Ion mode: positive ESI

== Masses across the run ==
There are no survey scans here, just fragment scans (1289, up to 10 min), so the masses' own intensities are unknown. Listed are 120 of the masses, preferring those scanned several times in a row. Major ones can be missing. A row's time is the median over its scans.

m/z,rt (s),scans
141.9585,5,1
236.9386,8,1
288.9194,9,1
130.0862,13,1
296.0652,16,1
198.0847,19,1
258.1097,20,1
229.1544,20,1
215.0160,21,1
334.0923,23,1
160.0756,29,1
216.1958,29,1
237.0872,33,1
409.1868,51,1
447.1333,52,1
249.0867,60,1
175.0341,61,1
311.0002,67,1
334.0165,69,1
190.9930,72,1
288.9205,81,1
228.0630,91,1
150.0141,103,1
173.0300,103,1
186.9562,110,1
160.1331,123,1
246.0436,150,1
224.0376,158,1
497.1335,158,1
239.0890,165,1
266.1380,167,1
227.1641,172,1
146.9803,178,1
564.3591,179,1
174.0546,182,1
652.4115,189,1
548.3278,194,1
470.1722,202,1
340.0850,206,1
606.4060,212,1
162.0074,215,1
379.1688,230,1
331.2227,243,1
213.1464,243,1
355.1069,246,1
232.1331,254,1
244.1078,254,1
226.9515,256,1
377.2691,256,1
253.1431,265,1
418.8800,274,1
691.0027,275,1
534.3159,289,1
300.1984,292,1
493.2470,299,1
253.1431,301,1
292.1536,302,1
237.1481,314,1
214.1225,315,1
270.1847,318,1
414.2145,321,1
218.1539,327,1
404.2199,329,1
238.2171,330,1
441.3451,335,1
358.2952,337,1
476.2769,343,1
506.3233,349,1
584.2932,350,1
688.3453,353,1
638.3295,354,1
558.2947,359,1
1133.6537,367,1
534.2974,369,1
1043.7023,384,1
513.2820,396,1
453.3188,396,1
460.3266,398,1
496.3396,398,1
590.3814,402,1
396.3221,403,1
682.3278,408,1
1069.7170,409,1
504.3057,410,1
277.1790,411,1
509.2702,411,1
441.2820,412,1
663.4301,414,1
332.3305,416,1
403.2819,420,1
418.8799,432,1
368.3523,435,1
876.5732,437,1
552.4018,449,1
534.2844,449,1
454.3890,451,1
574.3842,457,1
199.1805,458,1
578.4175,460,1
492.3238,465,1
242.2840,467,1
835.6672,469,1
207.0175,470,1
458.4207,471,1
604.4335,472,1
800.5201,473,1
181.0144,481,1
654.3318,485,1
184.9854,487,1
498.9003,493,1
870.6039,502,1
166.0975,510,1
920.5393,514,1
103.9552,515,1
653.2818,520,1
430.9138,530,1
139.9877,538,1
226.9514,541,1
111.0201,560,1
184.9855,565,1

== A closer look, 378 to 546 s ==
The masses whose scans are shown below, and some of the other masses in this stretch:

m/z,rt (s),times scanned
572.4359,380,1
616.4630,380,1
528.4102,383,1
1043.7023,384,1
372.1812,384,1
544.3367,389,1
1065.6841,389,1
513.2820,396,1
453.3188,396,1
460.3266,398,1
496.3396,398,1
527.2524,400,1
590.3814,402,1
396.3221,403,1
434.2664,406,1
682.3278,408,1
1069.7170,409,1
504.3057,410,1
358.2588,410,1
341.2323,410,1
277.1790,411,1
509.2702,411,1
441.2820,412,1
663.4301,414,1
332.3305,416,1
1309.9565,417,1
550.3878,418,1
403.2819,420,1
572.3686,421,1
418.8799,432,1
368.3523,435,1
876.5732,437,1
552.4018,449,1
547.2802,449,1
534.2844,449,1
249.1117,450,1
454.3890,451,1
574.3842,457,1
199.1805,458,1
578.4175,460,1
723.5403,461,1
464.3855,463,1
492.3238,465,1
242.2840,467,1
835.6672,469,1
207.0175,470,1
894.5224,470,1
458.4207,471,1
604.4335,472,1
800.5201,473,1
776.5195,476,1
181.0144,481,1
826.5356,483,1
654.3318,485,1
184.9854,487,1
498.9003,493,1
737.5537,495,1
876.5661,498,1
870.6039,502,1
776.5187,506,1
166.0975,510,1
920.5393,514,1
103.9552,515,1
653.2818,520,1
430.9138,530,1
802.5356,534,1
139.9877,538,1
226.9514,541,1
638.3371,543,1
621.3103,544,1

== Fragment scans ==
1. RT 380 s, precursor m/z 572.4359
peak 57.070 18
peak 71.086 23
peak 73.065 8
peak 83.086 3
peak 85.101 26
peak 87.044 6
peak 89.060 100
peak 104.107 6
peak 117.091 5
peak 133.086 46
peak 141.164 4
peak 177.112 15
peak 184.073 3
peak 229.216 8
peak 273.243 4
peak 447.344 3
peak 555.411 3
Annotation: Composition C28H62NO10+; not identified further. (p = 1.00).
Annotated peaks: m/z 57.070 C4H9+; m/z 71.086 C5H11+; m/z 73.065 C4H9O+; m/z 85.101 C6H13+; m/z 87.044 C4H7O2+; m/z 89.060 C4H9O2+; m/z 117.091 C6H13O2+; m/z 133.086 C6H13O3+; m/z 177.112 C8H17O4+; m/z 229.216 C14H29O2+

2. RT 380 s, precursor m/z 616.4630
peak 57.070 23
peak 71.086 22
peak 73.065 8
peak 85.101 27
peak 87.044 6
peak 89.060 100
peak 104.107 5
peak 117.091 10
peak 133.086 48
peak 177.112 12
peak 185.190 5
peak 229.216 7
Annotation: Composition C30H66NO11+; not identified further. (p = 0.99). Likely class: Organooxygen compounds.
Annotated peaks: m/z 57.070 C4H9+; m/z 71.086 C5H11+; m/z 73.065 C4H9O+; m/z 85.101 C6H13+; m/z 87.044 C4H7O2+; m/z 89.060 C4H9O2+; m/z 117.091 C6H13O2+; m/z 133.086 C6H13O3+; m/z 177.112 C8H17O4+; m/z 185.190 C12H25O+; m/z 229.216 C14H29O2+

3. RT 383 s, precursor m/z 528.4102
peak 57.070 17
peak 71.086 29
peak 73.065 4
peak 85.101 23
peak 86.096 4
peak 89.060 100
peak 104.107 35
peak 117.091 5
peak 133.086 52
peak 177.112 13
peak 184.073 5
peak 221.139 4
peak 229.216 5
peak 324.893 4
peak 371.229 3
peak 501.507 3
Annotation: Composition C26H58NO9+; not identified further. (p = 0.98). Likely class: Organooxygen compounds.
Annotated peaks: m/z 57.070 C4H9+; m/z 71.086 C5H11+; m/z 85.101 C6H13+; m/z 89.060 C4H9O2+; m/z 117.091 C6H13O2+; m/z 133.086 C6H13O3+; m/z 177.112 C8H17O4+; m/z 229.216 C14H29O2+

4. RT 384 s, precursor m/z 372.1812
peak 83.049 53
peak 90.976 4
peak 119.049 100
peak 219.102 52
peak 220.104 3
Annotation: C21H26NO5+; most likely C21H22O5 as [M+NH4]+. No structure assigned. (p = 0.98).
Annotated peaks: m/z 83.049 C5H7O+; m/z 119.049 C8H7O+; m/z 219.102 C13H15O3+
Ranked candidates for C21H22O5 [M+NH4]+: Cc1ccc(C(=O)OC2COC(C)C2OC(=O)c2ccc(C)cc2)cc1 (in silico): 0.04; Cc1ccc(C(=O)OCC2CCC(OC(=O)c3ccc(C)cc3)O2)cc1: 0.04; Cc1ccc(C(=O)OCC2OCCC2OC(=O)c2ccc(C)cc2)cc1 (in silico): 0.03; something else: 0.89

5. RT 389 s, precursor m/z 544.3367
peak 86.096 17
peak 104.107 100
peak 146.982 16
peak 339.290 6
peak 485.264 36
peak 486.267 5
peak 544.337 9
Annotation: [M+Na]+ of LPC 18:1, C26H52NO7P; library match, given at the level the spectrum supports.
Annotated peaks: m/z 86.096 C5H12N+; m/z 104.107 C5H14NO+; m/z 146.982 C2H5NaO4P+; m/z 339.290 C21H39O3+; m/z 485.264 C23H43NaO7P+ (loss of C3H9N); m/z 544.337 C26H52NNaO7P+ precursor

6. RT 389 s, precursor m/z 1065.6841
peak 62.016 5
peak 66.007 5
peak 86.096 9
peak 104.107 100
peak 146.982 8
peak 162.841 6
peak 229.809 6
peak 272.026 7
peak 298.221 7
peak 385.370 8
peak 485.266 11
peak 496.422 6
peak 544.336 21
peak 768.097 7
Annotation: Appears at about the same time as scan 5, and the two masses fit one molecule, C26H52NO7P, as [M+Na]+ there and [2M+Na]+ here. The ion is then C52H104N2NaO14P2+.
Annotated peaks: m/z 86.096 C5H12N+; m/z 104.107 C5H14NO+; m/z 146.982 C2H5NaO4P+

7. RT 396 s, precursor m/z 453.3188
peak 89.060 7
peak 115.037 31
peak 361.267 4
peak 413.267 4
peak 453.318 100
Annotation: C24H46NaO6+; most likely C24H46O6 as [M+Na]+. No structure assigned. (p = 0.95).
Annotated peaks: m/z 115.037 C3H8NaO3+; m/z 453.318 C24H46NaO6+ precursor

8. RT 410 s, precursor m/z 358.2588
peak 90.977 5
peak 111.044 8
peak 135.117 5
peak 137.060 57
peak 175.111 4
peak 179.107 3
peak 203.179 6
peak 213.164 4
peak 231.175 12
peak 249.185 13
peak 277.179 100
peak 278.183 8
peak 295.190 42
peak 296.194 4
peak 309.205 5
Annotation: Tentatively COC(=O)CCCCCCCCCCC1(OC)OC(=O)C(C)=C1C or a related isomer (C19H32O5, [M+NH4]+). (p = 0.60).
Annotated peaks: m/z 111.044 C6H7O2+; m/z 135.117 C10H15+; m/z 137.060 C8H9O2+; m/z 231.175 C16H23O+; m/z 249.185 C16H25O2+; m/z 277.179 C17H25O3+; m/z 295.190 C17H27O4+; m/z 309.205 C18H29O4+

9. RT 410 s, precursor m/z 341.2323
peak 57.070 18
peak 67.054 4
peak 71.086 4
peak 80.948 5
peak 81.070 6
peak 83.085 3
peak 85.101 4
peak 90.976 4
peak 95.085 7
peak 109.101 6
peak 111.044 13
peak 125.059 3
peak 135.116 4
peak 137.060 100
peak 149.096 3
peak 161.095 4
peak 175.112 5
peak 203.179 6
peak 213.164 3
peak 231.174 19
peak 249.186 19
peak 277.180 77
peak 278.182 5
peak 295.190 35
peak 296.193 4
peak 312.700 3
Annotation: Comes out with scan 8, and the two masses fit one molecule, C19H32O5, as [M+NH4]+ there and [M+H]+ here. So this ion is probably C19H33O5+.
Annotated peaks: m/z 57.070 C4H9+; m/z 71.086 C5H11+; m/z 81.070 C6H9+; m/z 95.085 C7H11+; m/z 109.101 C8H13+; m/z 111.044 C6H7O2+; m/z 137.060 C8H9O2+; m/z 175.112 C12H15O+; m/z 203.179 C15H23+; m/z 231.174 C16H23O+; m/z 249.186 C16H25O2+ (loss of C3H8O3); m/z 277.180 C17H25O3+; m/z 295.190 C17H27O4+ (loss of C2H6O)

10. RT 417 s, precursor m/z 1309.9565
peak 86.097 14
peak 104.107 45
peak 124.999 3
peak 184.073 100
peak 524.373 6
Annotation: Low-mass fragments fit 104.107 C5H14NO+, 86.097 C5H12N+.

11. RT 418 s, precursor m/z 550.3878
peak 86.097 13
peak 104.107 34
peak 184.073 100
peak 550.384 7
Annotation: Lipid: LPC 20:1 (C28H56NO7P, [M+H]+).
Annotated peaks: m/z 86.097 C5H12N+; m/z 104.107 C5H14NO+; m/z 184.073 C5H15NO4P+; m/z 550.384 C28H57NO7P+ precursor

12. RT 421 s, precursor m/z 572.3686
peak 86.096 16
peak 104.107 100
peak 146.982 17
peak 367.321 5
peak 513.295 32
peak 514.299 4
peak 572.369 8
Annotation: Comes out with scan 11, and the two masses fit one molecule, C28H56NO7P, as [M+H]+ there and [M+Na]+ here. That would make the ion C28H56NNaO7P+.
Annotated peaks: m/z 86.096 C5H12N+; m/z 104.107 C5H14NO+; m/z 146.982 C2H5NaO4P+; m/z 367.321 C23H43O3+; m/z 513.295 C25H47NaO7P+ (loss of C3H9N); m/z 572.369 C28H56NNaO7P+ precursor

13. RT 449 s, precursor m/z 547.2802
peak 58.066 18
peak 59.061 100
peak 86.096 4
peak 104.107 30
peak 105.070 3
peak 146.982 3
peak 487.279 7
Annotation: Tentative composition C32H39N2O6+. Another ion of the same compound would help confirm this. (p = 0.65).
Annotated peaks: m/z 58.066 C3H8N+; m/z 59.061 C2H7N2+; m/z 104.107 C5H14NO+

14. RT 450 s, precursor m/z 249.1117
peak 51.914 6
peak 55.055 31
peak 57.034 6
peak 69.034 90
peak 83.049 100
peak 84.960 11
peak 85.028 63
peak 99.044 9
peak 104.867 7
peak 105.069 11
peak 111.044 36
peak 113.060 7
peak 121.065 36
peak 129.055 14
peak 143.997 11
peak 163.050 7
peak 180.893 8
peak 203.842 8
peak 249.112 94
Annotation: Level 4: C14H17O4+.
Annotated peaks: m/z 55.055 C4H7+; m/z 57.034 C3H5O+; m/z 69.034 C4H5O+; m/z 83.049 C5H7O+; m/z 85.028 C4H5O2+; m/z 99.044 C5H7O2+; m/z 105.069 C8H9+; m/z 111.044 C6H7O2+; m/z 113.060 C6H9O2+; m/z 121.065 C8H9O+; m/z 129.055 C6H9O3+; m/z 249.112 C14H17O4+ precursor

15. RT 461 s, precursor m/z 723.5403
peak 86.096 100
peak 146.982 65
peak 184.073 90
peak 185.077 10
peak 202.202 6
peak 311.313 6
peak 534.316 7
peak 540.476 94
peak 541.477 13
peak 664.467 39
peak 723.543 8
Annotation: Composition C39H77N2NaO6P+; not identified further. (p = 0.98).
Annotated peaks: m/z 86.096 C5H12N+; m/z 146.982 C2H5NaO4P+; m/z 664.467 C36H68NNaO6P+ (loss of C3H9N); m/z 723.543 C39H77N2NaO6P+ precursor

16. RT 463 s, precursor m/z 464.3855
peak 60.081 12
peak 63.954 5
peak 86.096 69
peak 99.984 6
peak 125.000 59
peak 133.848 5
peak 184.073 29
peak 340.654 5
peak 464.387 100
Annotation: Composition C25H55NO4P+; not identified further. (p = 1.00).
Annotated peaks: m/z 60.081 C3H10N+; m/z 86.096 C5H12N+; m/z 125.000 C2H6O4P+; m/z 184.073 C5H15NO4P+; m/z 464.387 C25H55NO4P+ precursor

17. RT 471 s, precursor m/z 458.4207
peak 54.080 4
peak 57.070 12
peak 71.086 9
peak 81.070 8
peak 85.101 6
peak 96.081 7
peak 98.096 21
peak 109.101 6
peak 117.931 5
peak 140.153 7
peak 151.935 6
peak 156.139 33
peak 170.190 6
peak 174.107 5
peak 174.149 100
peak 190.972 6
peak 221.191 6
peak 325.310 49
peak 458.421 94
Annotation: C27H56NO4+; most likely C27H55NO4 as [M+H]+. No structure assigned. (p = 0.90).
Annotated peaks: m/z 57.070 C4H9+; m/z 71.086 C5H11+; m/z 81.070 C6H9+; m/z 85.101 C6H13+; m/z 96.081 C6H10N+; m/z 98.096 C6H12N+; m/z 109.101 C8H13+; m/z 156.139 C9H18NO+; m/z 170.190 C11H24N+; m/z 174.149 C9H20NO2+; m/z 325.310 C21H41O2+; m/z 458.421 C27H56NO4+ precursor
Ranked candidates for C27H55NO4 [M+H]+: CCCCCCCCCCCCCCCCCC(=O)OC(C)CN(CC(C)O)CC(C)O (in silico): 0.10; something else: 0.90

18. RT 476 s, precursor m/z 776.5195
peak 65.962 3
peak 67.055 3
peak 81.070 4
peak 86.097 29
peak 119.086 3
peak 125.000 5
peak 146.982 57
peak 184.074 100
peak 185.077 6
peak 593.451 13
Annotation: Composition C42H76NNaO8P+; not identified further. (p = 0.99).
Annotated peaks: m/z 86.097 C5H12N+; m/z 146.982 C2H5NaO4P+

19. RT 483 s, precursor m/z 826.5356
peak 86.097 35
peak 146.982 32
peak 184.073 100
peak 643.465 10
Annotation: Composition C46H78NNaO8P+; not identified further. (p = 0.97). Likely class: Glycerophospholipids. Another ion of the same compound would help confirm this.
Annotated peaks: m/z 86.097 C5H12N+; m/z 146.982 C2H5NaO4P+

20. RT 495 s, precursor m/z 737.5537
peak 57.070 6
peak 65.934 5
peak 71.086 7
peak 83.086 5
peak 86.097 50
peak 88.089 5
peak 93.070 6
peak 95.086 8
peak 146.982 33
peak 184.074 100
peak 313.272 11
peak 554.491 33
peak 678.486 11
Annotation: Composition C40H79N2NaO6P+; not identified further. (p = 0.99).
Annotated peaks: m/z 57.070 C4H9+; m/z 71.086 C5H11+; m/z 83.086 C6H11+; m/z 86.097 C5H12N+; m/z 93.070 C7H9+; m/z 95.086 C7H11+; m/z 146.982 C2H5NaO4P+; m/z 554.491 C35H65NNaO2+

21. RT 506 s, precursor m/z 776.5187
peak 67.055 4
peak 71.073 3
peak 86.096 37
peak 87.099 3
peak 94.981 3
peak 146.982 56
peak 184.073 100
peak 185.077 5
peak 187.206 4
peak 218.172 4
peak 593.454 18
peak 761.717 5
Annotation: Composition C42H76NNaO8P+; not identified further. (p = 0.99).
Annotated peaks: m/z 86.096 C5H12N+; m/z 146.982 C2H5NaO4P+

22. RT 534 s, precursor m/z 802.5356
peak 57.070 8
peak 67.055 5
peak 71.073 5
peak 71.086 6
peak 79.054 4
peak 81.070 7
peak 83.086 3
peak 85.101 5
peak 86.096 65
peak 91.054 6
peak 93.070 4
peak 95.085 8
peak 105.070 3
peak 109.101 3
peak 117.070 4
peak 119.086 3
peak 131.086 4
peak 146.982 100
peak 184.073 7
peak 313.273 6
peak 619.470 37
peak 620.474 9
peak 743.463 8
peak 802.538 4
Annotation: C44H78NNaO8P+; most likely C44H78NO8P as [M+Na]+. No structure assigned. (p = 0.94). Likely class: Glycerophospholipids.
Annotated peaks: m/z 57.070 C4H9+; m/z 67.055 C5H7+; m/z 71.086 C5H11+; m/z 79.054 C6H7+; m/z 81.070 C6H9+; m/z 85.101 C6H13+; m/z 86.096 C5H12N+; m/z 91.054 C7H7+; m/z 93.070 C7H9+; m/z 95.085 C7H11+; m/z 146.982 C2H5NaO4P+; m/z 313.273 C19H37O3+; m/z 743.463 C41H69NaO8P+ (loss of C3H9N); m/z 802.538 C44H78NNaO8P+ precursor

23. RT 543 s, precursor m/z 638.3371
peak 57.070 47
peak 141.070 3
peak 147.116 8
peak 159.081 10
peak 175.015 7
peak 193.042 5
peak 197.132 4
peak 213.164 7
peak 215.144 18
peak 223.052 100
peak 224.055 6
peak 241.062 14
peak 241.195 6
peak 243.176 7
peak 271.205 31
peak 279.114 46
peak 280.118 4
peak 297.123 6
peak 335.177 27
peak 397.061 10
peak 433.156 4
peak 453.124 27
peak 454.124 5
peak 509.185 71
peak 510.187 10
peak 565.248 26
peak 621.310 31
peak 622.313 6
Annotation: Tentatively CC(C)(C)c1ccc(OP2OCC3(CO2)COP(=O)(Oc2ccc(C(C)(C)C)cc2C(C)(C)C)OC3)c(C(C)(C)C)c1 (C33H50O7P2, [M+NH4]+). (p = 0.55).
Annotated peaks: m/z 57.070 C4H9+; m/z 147.116 C11H15+; m/z 159.081 C11H11O+; m/z 175.015 C6H8O4P+; m/z 213.164 C16H21+; m/z 215.144 C15H19O+; m/z 223.052 C11H12O3P+; m/z 241.062 C11H14O4P+; m/z 241.195 C18H25+; m/z 271.205 C19H27O+; m/z 279.114 C15H20O3P+; m/z 335.177 C19H28O3P+; m/z 397.061 C17H19O7P2+; m/z 453.124 C21H27O7P2+; m/z 509.185 C25H35O7P2+; m/z 565.248 C29H43O7P2+ (loss of C4H11N); m/z 621.310 C33H51O7P2+ (loss of NH3)
Ranked candidates for C33H50O7P2 [M+NH4]+: CC(C)(C)c1ccc(OP2OCC3(CO2)COP(=O)(Oc2ccc(C(C)(C)C)cc2C(C)(C)C)OC3)c(C(C)(C)C)c1: 0.55; something else: 0.45

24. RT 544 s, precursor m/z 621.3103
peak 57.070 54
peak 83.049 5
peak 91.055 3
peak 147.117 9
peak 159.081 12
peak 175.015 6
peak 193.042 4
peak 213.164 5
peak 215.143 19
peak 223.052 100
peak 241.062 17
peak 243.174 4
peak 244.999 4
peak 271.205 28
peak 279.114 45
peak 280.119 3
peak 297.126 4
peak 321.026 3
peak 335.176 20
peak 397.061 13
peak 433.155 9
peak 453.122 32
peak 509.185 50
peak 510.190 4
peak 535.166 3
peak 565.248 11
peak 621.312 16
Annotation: Appears at about the same time as scan 23, and together they fit one molecule, C33H50O7P2, as [M+NH4]+ there and [M+H]+ here. That would make the ion C33H51O7P2+.
Annotated peaks: m/z 57.070 C4H9+; m/z 83.049 C5H7O+; m/z 147.117 C11H15+; m/z 159.081 C11H11O+; m/z 175.015 C6H8O4P+; m/z 213.164 C16H21+; m/z 215.143 C15H19O+; m/z 223.052 C11H12O3P+; m/z 241.062 C11H14O4P+; m/z 271.205 C19H27O+; m/z 279.114 C15H20O3P+; m/z 335.176 C12H33O6P2+; m/z 397.061 C17H19O7P2+; m/z 433.155 C19H31O7P2+; m/z 453.122 C21H27O7P2+; m/z 509.185 C25H35O7P2+; m/z 565.248 C29H43O7P2+ (loss of C4H8); m/z 621.312 C33H51O7P2+ precursor

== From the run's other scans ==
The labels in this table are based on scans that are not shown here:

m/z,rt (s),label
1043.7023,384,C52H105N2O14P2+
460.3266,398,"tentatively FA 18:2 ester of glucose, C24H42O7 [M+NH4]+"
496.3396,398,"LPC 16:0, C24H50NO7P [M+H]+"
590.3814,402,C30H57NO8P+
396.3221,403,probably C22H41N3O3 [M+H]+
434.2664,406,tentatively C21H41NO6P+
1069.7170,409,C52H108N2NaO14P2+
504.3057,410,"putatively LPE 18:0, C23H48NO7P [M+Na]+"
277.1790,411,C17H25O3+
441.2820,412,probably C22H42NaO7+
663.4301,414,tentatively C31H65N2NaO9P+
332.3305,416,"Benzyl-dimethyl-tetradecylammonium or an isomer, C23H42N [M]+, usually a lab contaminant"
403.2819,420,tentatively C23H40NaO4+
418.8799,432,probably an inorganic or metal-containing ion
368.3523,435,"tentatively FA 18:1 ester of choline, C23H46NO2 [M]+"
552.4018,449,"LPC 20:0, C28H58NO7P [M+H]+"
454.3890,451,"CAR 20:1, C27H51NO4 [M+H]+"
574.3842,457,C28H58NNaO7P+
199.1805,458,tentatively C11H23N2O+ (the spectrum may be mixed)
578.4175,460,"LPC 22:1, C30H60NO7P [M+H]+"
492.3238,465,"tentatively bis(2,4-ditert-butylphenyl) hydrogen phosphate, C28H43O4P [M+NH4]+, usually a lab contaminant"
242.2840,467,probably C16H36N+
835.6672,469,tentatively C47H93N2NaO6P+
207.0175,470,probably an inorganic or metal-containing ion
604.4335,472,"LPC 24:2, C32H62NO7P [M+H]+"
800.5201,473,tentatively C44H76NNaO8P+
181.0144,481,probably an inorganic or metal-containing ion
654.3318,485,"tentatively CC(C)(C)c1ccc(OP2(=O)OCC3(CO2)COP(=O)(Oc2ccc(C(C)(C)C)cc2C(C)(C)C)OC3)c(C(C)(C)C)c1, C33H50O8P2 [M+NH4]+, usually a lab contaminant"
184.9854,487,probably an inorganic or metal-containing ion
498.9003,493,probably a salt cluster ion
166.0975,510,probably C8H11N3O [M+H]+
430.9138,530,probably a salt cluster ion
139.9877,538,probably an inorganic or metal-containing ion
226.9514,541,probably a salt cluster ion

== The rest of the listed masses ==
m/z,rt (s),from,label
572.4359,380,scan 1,"C28H62NO10+, in a PEG-type series, so probably a contaminant"
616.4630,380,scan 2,"C30H66NO11+, in a PEG-type series, so probably a contaminant"
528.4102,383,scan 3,"C26H58NO9+, in a PEG-type series, so probably a contaminant"
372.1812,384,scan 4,probably C21H22O5 [M+NH4]+
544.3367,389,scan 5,"putatively LPC 18:1, C26H52NO7P [M+Na]+"
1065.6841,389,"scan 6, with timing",probably [2M+Na]+ of the molecule that gives 544.3367 (putatively LPC 18:1)
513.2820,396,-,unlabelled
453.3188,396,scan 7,probably C24H46O6 [M+Na]+
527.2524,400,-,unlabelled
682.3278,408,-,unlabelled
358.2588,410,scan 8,"tentatively COC(=O)CCCCCCCCCCC1(OC)OC(=O)C(C)=C1C or an isomer, C19H32O5 [M+NH4]+"
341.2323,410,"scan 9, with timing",probably [M+H]+ of the molecule that gives 358.2588 (tentatively COC(=O)CCCCCCCCCCC1(OC)OC(=O)C(C)=C1C or an isomer)
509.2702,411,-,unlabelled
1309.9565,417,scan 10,unlabelled
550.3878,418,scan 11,"LPC 20:1, C28H56NO7P [M+H]+"
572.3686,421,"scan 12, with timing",probably [M+Na]+ of the molecule that gives 550.3878 (LPC 20:1)
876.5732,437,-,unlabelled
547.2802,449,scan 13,tentatively C32H39N2O6+
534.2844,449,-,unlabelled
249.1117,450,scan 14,C14H17O4+
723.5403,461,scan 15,C39H77N2NaO6P+
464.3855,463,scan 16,C25H55NO4P+
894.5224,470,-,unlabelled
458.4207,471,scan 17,probably C27H55NO4 [M+H]+
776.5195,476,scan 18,C42H76NNaO8P+
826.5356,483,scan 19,probably C46H78NNaO8P+
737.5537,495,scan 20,C40H79N2NaO6P+
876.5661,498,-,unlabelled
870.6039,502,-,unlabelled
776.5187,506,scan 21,C42H76NNaO8P+
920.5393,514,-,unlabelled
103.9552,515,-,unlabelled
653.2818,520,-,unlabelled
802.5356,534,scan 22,probably C44H78NO8P [M+Na]+
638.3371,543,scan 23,"tentatively CC(C)(C)c1ccc(OP2OCC3(CO2)COP(=O)(Oc2ccc(C(C)(C)C)cc2C(C)(C)C)OC3)c(C(C)(C)C)c1, C33H50O7P2 [M+NH4]+, usually a lab contaminant"
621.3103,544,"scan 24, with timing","probably [M+H]+ of the molecule that gives 638.3371 (C33H50O7P2), usually a lab contaminant"

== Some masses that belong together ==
- At 389 s, 2 masses probably come from one molecule, putatively LPC 18:1 (C26H52NO7P): 544.3367 [M+Na]+ and 1065.6841 [2M+Na]+.
- At 410 s, 2 masses probably come from one molecule, tentatively COC(=O)CCCCCCCCCCC1(OC)OC(=O)C(C)=C1C or an isomer (C19H32O5): 358.2588 [M+NH4]+ and 341.2323 [M+H]+.
- At 418 s, 2 masses probably come from one molecule, LPC 20:1 (C28H56NO7P): 550.3878 [M+H]+ and 572.3686 [M+Na]+.
- At 543 s, 2 masses probably come from one molecule, tentatively CC(C)(C)c1ccc(OP2OCC3(CO2)COP(=O)(Oc2ccc(C(C)(C)C)cc2C(C)(C)C)OC3)c(C(C)(C)C)c1 (C33H50O7P2), usually a lab contaminant: 638.3371 [M+NH4]+ and 621.3103 [M+H]+.